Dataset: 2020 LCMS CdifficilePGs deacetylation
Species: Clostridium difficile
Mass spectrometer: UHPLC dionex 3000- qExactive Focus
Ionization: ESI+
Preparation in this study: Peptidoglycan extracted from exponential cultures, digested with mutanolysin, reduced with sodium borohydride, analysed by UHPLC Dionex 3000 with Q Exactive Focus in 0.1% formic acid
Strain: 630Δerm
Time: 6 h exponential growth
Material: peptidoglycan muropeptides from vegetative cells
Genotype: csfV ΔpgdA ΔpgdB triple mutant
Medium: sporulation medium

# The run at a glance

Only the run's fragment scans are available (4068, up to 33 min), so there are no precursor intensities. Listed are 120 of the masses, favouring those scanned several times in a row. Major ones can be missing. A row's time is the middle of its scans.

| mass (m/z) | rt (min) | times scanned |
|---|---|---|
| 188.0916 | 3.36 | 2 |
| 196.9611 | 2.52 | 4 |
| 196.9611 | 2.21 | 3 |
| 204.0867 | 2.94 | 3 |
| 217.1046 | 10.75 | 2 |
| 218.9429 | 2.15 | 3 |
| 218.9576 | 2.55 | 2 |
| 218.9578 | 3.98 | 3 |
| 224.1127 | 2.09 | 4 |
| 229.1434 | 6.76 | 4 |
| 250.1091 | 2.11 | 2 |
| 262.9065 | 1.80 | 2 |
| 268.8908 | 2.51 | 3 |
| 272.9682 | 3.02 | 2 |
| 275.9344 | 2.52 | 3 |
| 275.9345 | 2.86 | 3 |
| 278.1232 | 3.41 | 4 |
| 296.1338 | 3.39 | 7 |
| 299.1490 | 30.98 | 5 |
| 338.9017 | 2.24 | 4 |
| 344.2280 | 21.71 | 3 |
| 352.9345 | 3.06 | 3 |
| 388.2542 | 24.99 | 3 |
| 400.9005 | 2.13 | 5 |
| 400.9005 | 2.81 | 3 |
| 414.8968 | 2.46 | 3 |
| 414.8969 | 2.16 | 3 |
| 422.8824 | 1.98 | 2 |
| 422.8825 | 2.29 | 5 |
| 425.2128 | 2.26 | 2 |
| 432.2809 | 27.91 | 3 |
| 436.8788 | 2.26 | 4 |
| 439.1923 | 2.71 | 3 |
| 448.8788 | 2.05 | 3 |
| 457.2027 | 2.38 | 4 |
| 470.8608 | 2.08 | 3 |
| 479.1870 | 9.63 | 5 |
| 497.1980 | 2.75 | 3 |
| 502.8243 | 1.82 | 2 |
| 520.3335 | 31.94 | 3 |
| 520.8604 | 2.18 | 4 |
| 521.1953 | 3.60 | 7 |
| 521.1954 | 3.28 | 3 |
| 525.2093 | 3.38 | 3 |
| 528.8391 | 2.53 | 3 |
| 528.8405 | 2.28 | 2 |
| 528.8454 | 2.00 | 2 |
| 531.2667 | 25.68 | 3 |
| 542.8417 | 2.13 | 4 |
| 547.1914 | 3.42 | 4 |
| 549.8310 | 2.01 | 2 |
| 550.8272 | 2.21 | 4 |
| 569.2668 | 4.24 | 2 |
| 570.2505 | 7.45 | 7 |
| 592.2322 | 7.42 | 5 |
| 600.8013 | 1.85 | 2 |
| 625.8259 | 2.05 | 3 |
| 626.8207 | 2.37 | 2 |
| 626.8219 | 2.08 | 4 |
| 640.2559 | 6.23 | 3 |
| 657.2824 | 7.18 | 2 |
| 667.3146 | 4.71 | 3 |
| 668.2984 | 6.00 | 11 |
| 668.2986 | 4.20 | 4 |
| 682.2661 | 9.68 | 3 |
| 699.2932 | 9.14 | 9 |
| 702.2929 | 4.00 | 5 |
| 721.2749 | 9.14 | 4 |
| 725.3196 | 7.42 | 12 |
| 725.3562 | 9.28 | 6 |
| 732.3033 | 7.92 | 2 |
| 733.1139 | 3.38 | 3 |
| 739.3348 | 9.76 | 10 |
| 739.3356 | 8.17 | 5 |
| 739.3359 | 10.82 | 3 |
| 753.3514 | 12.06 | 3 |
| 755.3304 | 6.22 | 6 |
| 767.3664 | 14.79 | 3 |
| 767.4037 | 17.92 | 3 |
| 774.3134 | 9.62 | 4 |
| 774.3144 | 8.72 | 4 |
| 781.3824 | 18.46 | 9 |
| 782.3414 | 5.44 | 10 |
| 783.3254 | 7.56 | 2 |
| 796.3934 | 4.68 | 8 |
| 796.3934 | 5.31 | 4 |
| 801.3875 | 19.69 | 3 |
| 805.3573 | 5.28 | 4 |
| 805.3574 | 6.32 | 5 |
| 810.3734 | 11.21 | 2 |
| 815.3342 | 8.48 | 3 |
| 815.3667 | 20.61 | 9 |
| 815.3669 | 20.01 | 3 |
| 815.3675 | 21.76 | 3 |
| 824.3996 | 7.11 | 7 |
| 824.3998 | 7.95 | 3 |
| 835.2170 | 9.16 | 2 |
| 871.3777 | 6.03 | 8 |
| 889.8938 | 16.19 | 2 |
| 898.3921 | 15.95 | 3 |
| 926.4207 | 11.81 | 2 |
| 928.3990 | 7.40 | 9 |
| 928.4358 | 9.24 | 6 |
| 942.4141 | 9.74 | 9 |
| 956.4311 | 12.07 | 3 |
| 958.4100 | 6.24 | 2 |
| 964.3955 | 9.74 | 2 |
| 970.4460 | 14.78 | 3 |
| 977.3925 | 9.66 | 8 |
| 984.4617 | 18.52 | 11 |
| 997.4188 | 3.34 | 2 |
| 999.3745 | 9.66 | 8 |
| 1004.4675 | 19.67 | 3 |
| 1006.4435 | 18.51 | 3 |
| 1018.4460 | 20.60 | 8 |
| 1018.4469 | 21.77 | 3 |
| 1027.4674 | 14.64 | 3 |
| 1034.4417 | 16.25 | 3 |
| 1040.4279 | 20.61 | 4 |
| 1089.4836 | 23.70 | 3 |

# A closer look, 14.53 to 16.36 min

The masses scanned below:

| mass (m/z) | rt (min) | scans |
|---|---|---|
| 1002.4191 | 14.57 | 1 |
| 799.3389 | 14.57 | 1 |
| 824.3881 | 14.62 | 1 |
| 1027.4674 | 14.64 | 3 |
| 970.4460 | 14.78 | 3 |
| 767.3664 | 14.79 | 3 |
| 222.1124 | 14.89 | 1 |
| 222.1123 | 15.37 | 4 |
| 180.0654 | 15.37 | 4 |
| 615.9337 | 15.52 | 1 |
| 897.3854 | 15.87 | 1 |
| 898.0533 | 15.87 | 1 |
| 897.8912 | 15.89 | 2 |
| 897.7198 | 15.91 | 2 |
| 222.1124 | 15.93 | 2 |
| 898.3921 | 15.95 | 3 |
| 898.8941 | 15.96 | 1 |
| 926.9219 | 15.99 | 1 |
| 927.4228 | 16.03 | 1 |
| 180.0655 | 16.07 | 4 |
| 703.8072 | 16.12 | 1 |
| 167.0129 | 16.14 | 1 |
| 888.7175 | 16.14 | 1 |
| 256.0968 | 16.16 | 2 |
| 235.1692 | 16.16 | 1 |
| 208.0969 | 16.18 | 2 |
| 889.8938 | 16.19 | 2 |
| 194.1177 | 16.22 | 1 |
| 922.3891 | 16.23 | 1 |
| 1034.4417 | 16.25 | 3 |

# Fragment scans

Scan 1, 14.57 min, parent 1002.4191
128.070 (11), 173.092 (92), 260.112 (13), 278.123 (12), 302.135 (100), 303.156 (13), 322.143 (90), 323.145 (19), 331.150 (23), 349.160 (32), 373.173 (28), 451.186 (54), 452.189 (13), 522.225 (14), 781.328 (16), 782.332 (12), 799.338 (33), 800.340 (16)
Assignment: Low-mass fragments fit 173.092 C7H13N2O3+, 128.070 C6H10NO2+. No formula scored well. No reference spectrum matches.

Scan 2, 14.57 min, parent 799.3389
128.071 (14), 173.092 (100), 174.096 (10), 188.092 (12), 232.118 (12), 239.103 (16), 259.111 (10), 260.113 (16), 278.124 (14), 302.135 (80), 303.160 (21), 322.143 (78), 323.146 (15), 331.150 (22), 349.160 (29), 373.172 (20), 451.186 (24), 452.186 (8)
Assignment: Low-mass fragments fit 173.092 C7H13N2O3+, 128.071 C6H10NO2+. No formula scored well. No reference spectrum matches.

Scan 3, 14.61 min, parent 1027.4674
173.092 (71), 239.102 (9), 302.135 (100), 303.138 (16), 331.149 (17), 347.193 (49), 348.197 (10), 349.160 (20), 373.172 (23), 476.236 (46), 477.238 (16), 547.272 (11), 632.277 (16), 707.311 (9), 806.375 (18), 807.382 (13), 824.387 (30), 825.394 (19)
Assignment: Low-mass fragments fit 173.092 C7H13N2O3+. No formula scored well. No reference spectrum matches.

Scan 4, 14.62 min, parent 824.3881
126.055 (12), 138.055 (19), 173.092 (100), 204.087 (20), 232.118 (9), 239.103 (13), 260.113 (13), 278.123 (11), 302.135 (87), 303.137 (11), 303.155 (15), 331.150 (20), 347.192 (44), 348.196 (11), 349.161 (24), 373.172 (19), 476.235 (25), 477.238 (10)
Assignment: Low-mass fragments fit 173.092 C7H13N2O3+, 138.055 C7H8NO2+, 126.055 C6H8NO2+. No formula scored well. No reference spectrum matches.

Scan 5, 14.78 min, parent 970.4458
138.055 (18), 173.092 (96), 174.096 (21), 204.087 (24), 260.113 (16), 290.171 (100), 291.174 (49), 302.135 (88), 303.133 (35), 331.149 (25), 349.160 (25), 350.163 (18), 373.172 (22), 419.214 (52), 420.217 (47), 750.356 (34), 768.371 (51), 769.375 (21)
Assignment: Low-mass fragments fit 173.092 C7H13N2O3+, 138.055 C7H8NO2+. No formula scored well. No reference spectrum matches.

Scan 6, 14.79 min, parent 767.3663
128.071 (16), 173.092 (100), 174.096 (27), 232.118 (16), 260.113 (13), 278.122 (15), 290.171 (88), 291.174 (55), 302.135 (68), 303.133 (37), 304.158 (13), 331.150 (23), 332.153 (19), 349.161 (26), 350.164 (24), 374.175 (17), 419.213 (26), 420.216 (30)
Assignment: Low-mass fragments fit 173.092 C7H13N2O3+, 128.071 C6H10NO2+. No formula scored well. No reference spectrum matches.

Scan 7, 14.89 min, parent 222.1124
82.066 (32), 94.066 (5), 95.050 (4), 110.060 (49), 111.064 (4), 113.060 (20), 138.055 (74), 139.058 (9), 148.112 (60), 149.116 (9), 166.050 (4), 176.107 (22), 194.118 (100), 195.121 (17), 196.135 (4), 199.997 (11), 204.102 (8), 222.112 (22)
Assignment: Ion C12H16NO3+, likely [M+H]+ of C12H15NO3; structure open.

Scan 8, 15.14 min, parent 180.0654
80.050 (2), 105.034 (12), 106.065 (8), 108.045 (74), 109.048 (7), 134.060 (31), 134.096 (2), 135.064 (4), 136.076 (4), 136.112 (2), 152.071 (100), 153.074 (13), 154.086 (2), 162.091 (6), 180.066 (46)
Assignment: Ion C9H10NO3+, likely [M+H]+ of C9H9NO3; structure open.

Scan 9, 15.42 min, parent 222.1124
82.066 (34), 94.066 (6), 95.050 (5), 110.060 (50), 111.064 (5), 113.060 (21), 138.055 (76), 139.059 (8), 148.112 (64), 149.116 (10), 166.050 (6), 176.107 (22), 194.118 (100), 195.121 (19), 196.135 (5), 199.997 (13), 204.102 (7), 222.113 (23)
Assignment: Ion C12H16NO3+, likely [M+H]+ of C12H15NO3; structure open.

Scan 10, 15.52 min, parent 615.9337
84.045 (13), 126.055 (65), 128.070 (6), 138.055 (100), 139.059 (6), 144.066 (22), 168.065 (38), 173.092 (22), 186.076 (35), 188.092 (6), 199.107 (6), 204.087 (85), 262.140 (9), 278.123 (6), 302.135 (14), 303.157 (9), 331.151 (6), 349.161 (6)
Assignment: Low-mass fragments fit 173.092 C7H13N2O3+, 168.065 C8H10NO3+, 144.066 C6H10NO3+, 138.055 C7H8NO2+, 126.055 C6H8NO2+. No formula scored well. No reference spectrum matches.

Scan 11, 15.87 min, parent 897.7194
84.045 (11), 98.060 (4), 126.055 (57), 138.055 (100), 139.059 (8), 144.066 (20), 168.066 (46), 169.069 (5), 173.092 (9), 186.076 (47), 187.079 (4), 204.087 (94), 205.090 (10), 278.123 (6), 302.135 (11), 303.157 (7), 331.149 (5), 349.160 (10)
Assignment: Low-mass fragments fit 168.066 C8H10NO3+, 144.066 C6H10NO3+, 138.055 C7H8NO2+, 126.055 C6H8NO2+, 84.045 C4H6NO+. No formula scored well. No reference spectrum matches.

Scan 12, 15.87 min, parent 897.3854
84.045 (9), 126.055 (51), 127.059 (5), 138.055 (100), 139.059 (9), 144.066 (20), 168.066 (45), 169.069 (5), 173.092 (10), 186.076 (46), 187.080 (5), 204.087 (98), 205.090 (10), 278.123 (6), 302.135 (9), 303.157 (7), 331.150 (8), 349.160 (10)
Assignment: Low-mass fragments fit 173.092 C7H13N2O3+, 168.066 C8H10NO3+, 144.066 C6H10NO3+, 138.055 C7H8NO2+, 126.055 C6H8NO2+. No formula scored well. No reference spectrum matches.

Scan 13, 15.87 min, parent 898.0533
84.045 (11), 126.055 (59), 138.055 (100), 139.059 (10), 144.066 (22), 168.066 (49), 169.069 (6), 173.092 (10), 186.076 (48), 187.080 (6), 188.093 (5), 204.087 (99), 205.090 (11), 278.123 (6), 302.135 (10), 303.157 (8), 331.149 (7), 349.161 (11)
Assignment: Low-mass fragments fit 168.066 C8H10NO3+, 144.066 C6H10NO3+, 138.055 C7H8NO2+, 126.055 C6H8NO2+, 84.045 C4H6NO+. No formula scored well. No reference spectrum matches.

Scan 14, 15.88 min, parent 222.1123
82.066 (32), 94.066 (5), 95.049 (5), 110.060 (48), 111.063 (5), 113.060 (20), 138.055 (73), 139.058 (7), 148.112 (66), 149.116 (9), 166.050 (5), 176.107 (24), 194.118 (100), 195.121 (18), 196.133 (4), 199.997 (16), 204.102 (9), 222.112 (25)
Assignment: Ion C12H16NO3+, likely [M+H]+ of C12H15NO3; structure open.

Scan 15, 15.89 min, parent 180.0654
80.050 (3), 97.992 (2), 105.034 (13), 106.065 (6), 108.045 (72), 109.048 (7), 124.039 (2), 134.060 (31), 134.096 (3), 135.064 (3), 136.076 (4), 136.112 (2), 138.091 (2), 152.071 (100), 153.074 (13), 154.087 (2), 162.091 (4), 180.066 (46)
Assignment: Ion C9H10NO3+, likely [M+H]+ of C9H9NO3; structure open.

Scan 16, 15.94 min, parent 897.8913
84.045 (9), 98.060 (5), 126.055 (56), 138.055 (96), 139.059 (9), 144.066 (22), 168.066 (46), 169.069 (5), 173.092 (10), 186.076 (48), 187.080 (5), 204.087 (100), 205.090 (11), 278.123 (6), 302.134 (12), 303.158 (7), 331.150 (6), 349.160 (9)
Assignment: Low-mass fragments fit 173.092 C7H13N2O3+, 168.066 C8H10NO3+, 144.066 C6H10NO3+, 138.055 C7H8NO2+, 126.055 C6H8NO2+. No formula scored well. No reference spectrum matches.

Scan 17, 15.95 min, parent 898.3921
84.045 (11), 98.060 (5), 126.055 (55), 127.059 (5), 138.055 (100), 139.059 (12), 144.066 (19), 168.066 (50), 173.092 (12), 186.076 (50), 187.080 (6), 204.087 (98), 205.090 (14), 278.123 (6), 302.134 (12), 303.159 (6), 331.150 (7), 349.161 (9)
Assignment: Low-mass fragments fit 173.092 C7H13N2O3+, 168.066 C8H10NO3+, 144.066 C6H10NO3+, 138.055 C7H8NO2+, 126.055 C6H8NO2+. No formula scored well. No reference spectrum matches.

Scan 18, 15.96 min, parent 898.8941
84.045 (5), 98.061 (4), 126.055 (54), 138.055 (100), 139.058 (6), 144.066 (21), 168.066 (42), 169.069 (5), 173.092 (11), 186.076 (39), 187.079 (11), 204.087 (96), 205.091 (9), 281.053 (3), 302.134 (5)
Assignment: Low-mass fragments fit 173.092 C7H13N2O3+, 168.066 C8H10NO3+, 144.066 C6H10NO3+, 138.055 C7H8NO2+, 126.055 C6H8NO2+. No formula scored well. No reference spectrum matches.

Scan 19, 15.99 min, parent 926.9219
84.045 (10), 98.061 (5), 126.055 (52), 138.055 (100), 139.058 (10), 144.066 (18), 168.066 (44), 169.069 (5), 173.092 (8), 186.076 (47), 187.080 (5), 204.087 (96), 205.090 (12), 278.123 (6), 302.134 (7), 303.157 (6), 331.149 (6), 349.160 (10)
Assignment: Low-mass fragments fit 168.066 C8H10NO3+, 144.066 C6H10NO3+, 138.055 C7H8NO2+, 126.055 C6H8NO2+, 84.045 C4H6NO+. No formula scored well. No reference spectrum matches.

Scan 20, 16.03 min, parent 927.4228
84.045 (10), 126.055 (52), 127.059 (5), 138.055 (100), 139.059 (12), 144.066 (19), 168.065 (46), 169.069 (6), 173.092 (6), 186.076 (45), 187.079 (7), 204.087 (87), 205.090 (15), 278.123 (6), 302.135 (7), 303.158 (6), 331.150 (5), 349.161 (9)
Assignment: Low-mass fragments fit 168.065 C8H10NO3+, 144.066 C6H10NO3+, 138.055 C7H8NO2+, 126.055 C6H8NO2+, 84.045 C4H6NO+. No formula scored well. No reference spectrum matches.

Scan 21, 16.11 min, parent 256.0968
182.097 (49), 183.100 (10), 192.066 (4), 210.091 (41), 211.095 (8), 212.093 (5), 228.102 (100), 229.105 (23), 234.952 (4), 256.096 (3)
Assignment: Ion formula probably C15H14NO3+.

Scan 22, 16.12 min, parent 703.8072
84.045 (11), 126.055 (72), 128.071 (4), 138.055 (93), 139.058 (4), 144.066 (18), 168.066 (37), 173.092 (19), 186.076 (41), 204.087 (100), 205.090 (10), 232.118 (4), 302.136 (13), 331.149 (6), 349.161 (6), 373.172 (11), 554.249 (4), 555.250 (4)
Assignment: Low-mass fragments fit 173.092 C7H13N2O3+, 168.066 C8H10NO3+, 144.066 C6H10NO3+, 138.055 C7H8NO2+, 126.055 C6H8NO2+. No formula scored well. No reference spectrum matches.

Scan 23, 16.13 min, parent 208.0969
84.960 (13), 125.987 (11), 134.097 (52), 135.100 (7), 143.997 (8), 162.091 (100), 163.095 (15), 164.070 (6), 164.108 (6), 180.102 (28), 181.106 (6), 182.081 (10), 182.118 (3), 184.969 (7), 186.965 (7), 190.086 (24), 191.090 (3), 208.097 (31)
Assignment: Ion C11H14NO3+, likely [M+H]+ of C11H13NO3; structure open.

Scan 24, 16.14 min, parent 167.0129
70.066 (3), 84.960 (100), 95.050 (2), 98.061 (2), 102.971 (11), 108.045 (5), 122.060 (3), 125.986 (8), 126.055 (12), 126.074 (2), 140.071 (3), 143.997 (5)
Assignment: Probably not a sample metabolite as such: calcium adduct ion, CaC5H7N2O2+.

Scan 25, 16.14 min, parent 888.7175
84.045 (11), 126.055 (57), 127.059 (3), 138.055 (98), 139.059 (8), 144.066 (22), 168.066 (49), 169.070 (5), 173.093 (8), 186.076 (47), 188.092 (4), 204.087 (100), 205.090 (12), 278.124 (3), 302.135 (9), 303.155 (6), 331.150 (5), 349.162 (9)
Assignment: Low-mass fragments fit 168.066 C8H10NO3+, 144.066 C6H10NO3+, 138.055 C7H8NO2+, 126.055 C6H8NO2+, 84.045 C4H6NO+. No formula scored well. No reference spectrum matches.

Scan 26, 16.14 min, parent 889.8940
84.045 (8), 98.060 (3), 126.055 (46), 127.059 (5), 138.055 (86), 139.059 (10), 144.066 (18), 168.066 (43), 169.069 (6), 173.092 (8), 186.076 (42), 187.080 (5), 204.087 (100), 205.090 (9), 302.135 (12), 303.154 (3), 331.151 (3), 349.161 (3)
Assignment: Low-mass fragments fit 173.092 C7H13N2O3+, 168.066 C8H10NO3+, 144.066 C6H10NO3+, 138.055 C7H8NO2+, 126.055 C6H8NO2+. No formula scored well. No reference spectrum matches.

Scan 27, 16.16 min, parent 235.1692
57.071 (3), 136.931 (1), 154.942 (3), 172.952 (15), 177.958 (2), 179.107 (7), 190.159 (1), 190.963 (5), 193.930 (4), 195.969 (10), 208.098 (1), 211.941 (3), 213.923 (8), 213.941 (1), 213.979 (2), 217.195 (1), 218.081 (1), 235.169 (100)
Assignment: Low-mass fragments fit 57.071 C4H9+. No formula scored well. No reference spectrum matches.

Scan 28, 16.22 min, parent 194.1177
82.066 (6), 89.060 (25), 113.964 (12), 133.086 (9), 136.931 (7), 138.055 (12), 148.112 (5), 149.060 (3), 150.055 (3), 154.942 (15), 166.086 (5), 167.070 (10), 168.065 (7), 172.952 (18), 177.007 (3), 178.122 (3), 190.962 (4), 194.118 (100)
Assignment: Precursor loses C2H4 to 166.086. Ion C11H16NO2+, likely [M+H]+ of C11H15NO2; structure open.

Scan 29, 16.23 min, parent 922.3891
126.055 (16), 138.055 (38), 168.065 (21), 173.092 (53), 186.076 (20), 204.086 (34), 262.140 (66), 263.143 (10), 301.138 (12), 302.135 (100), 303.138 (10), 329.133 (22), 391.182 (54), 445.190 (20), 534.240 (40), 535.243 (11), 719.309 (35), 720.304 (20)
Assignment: Low-mass fragments fit 173.092 C7H13N2O3+, 138.055 C7H8NO2+, 126.055 C6H8NO2+. No formula scored well. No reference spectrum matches.

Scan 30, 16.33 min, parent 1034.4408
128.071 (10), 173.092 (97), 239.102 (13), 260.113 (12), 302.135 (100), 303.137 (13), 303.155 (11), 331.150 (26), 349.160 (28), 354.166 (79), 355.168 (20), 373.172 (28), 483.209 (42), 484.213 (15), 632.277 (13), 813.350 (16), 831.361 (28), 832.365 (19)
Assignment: Low-mass fragments fit 173.092 C7H13N2O3+, 128.071 C6H10NO2+. No formula scored well. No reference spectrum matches.

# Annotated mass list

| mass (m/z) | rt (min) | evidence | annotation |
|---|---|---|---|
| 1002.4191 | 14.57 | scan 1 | unlabelled |
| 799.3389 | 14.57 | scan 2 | unlabelled |
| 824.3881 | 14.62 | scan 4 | unlabelled |
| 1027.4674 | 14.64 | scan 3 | unlabelled |
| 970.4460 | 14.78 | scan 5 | unlabelled |
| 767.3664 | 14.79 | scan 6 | unlabelled |
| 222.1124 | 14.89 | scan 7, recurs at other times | probably C12H15NO3 [M+H]+ (perhaps background, or a peak's tail) |
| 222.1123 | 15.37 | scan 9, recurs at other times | probably C12H15NO3 [M+H]+ (perhaps background, or a peak's tail) |
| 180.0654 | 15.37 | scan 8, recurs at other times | probably C9H9NO3 [M+H]+ (perhaps background, or a peak's tail) |
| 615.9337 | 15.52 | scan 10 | unlabelled |
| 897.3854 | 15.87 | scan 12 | unlabelled |
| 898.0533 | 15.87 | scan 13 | unlabelled |
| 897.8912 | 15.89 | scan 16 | unlabelled |
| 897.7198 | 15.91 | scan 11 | unlabelled |
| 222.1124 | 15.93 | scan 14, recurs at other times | probably C12H15NO3 [M+H]+ (perhaps background, or a peak's tail) |
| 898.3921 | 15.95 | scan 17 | unlabelled |
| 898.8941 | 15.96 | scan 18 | unlabelled |
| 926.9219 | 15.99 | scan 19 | unlabelled |
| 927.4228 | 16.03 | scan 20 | unlabelled |
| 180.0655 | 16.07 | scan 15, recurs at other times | probably C9H9NO3 [M+H]+ (perhaps background, or a peak's tail) |
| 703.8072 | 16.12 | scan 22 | unlabelled |
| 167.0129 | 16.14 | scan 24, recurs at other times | probably a calcium adduct ion (perhaps background, or a peak's tail) |
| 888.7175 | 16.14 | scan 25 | unlabelled |
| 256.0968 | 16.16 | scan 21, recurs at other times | tentatively C15H14NO3+ (perhaps background, or a peak's tail) |
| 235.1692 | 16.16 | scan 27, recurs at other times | unlabelled (perhaps background, or a peak's tail) |
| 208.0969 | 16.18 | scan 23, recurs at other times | probably C11H13NO3 [M+H]+ (perhaps background, or a peak's tail) |
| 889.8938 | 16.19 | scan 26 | unlabelled |
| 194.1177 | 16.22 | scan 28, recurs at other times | probably C11H15NO2 [M+H]+ (perhaps background, or a peak's tail) |
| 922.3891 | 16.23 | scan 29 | unlabelled |
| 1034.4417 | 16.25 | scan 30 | unlabelled |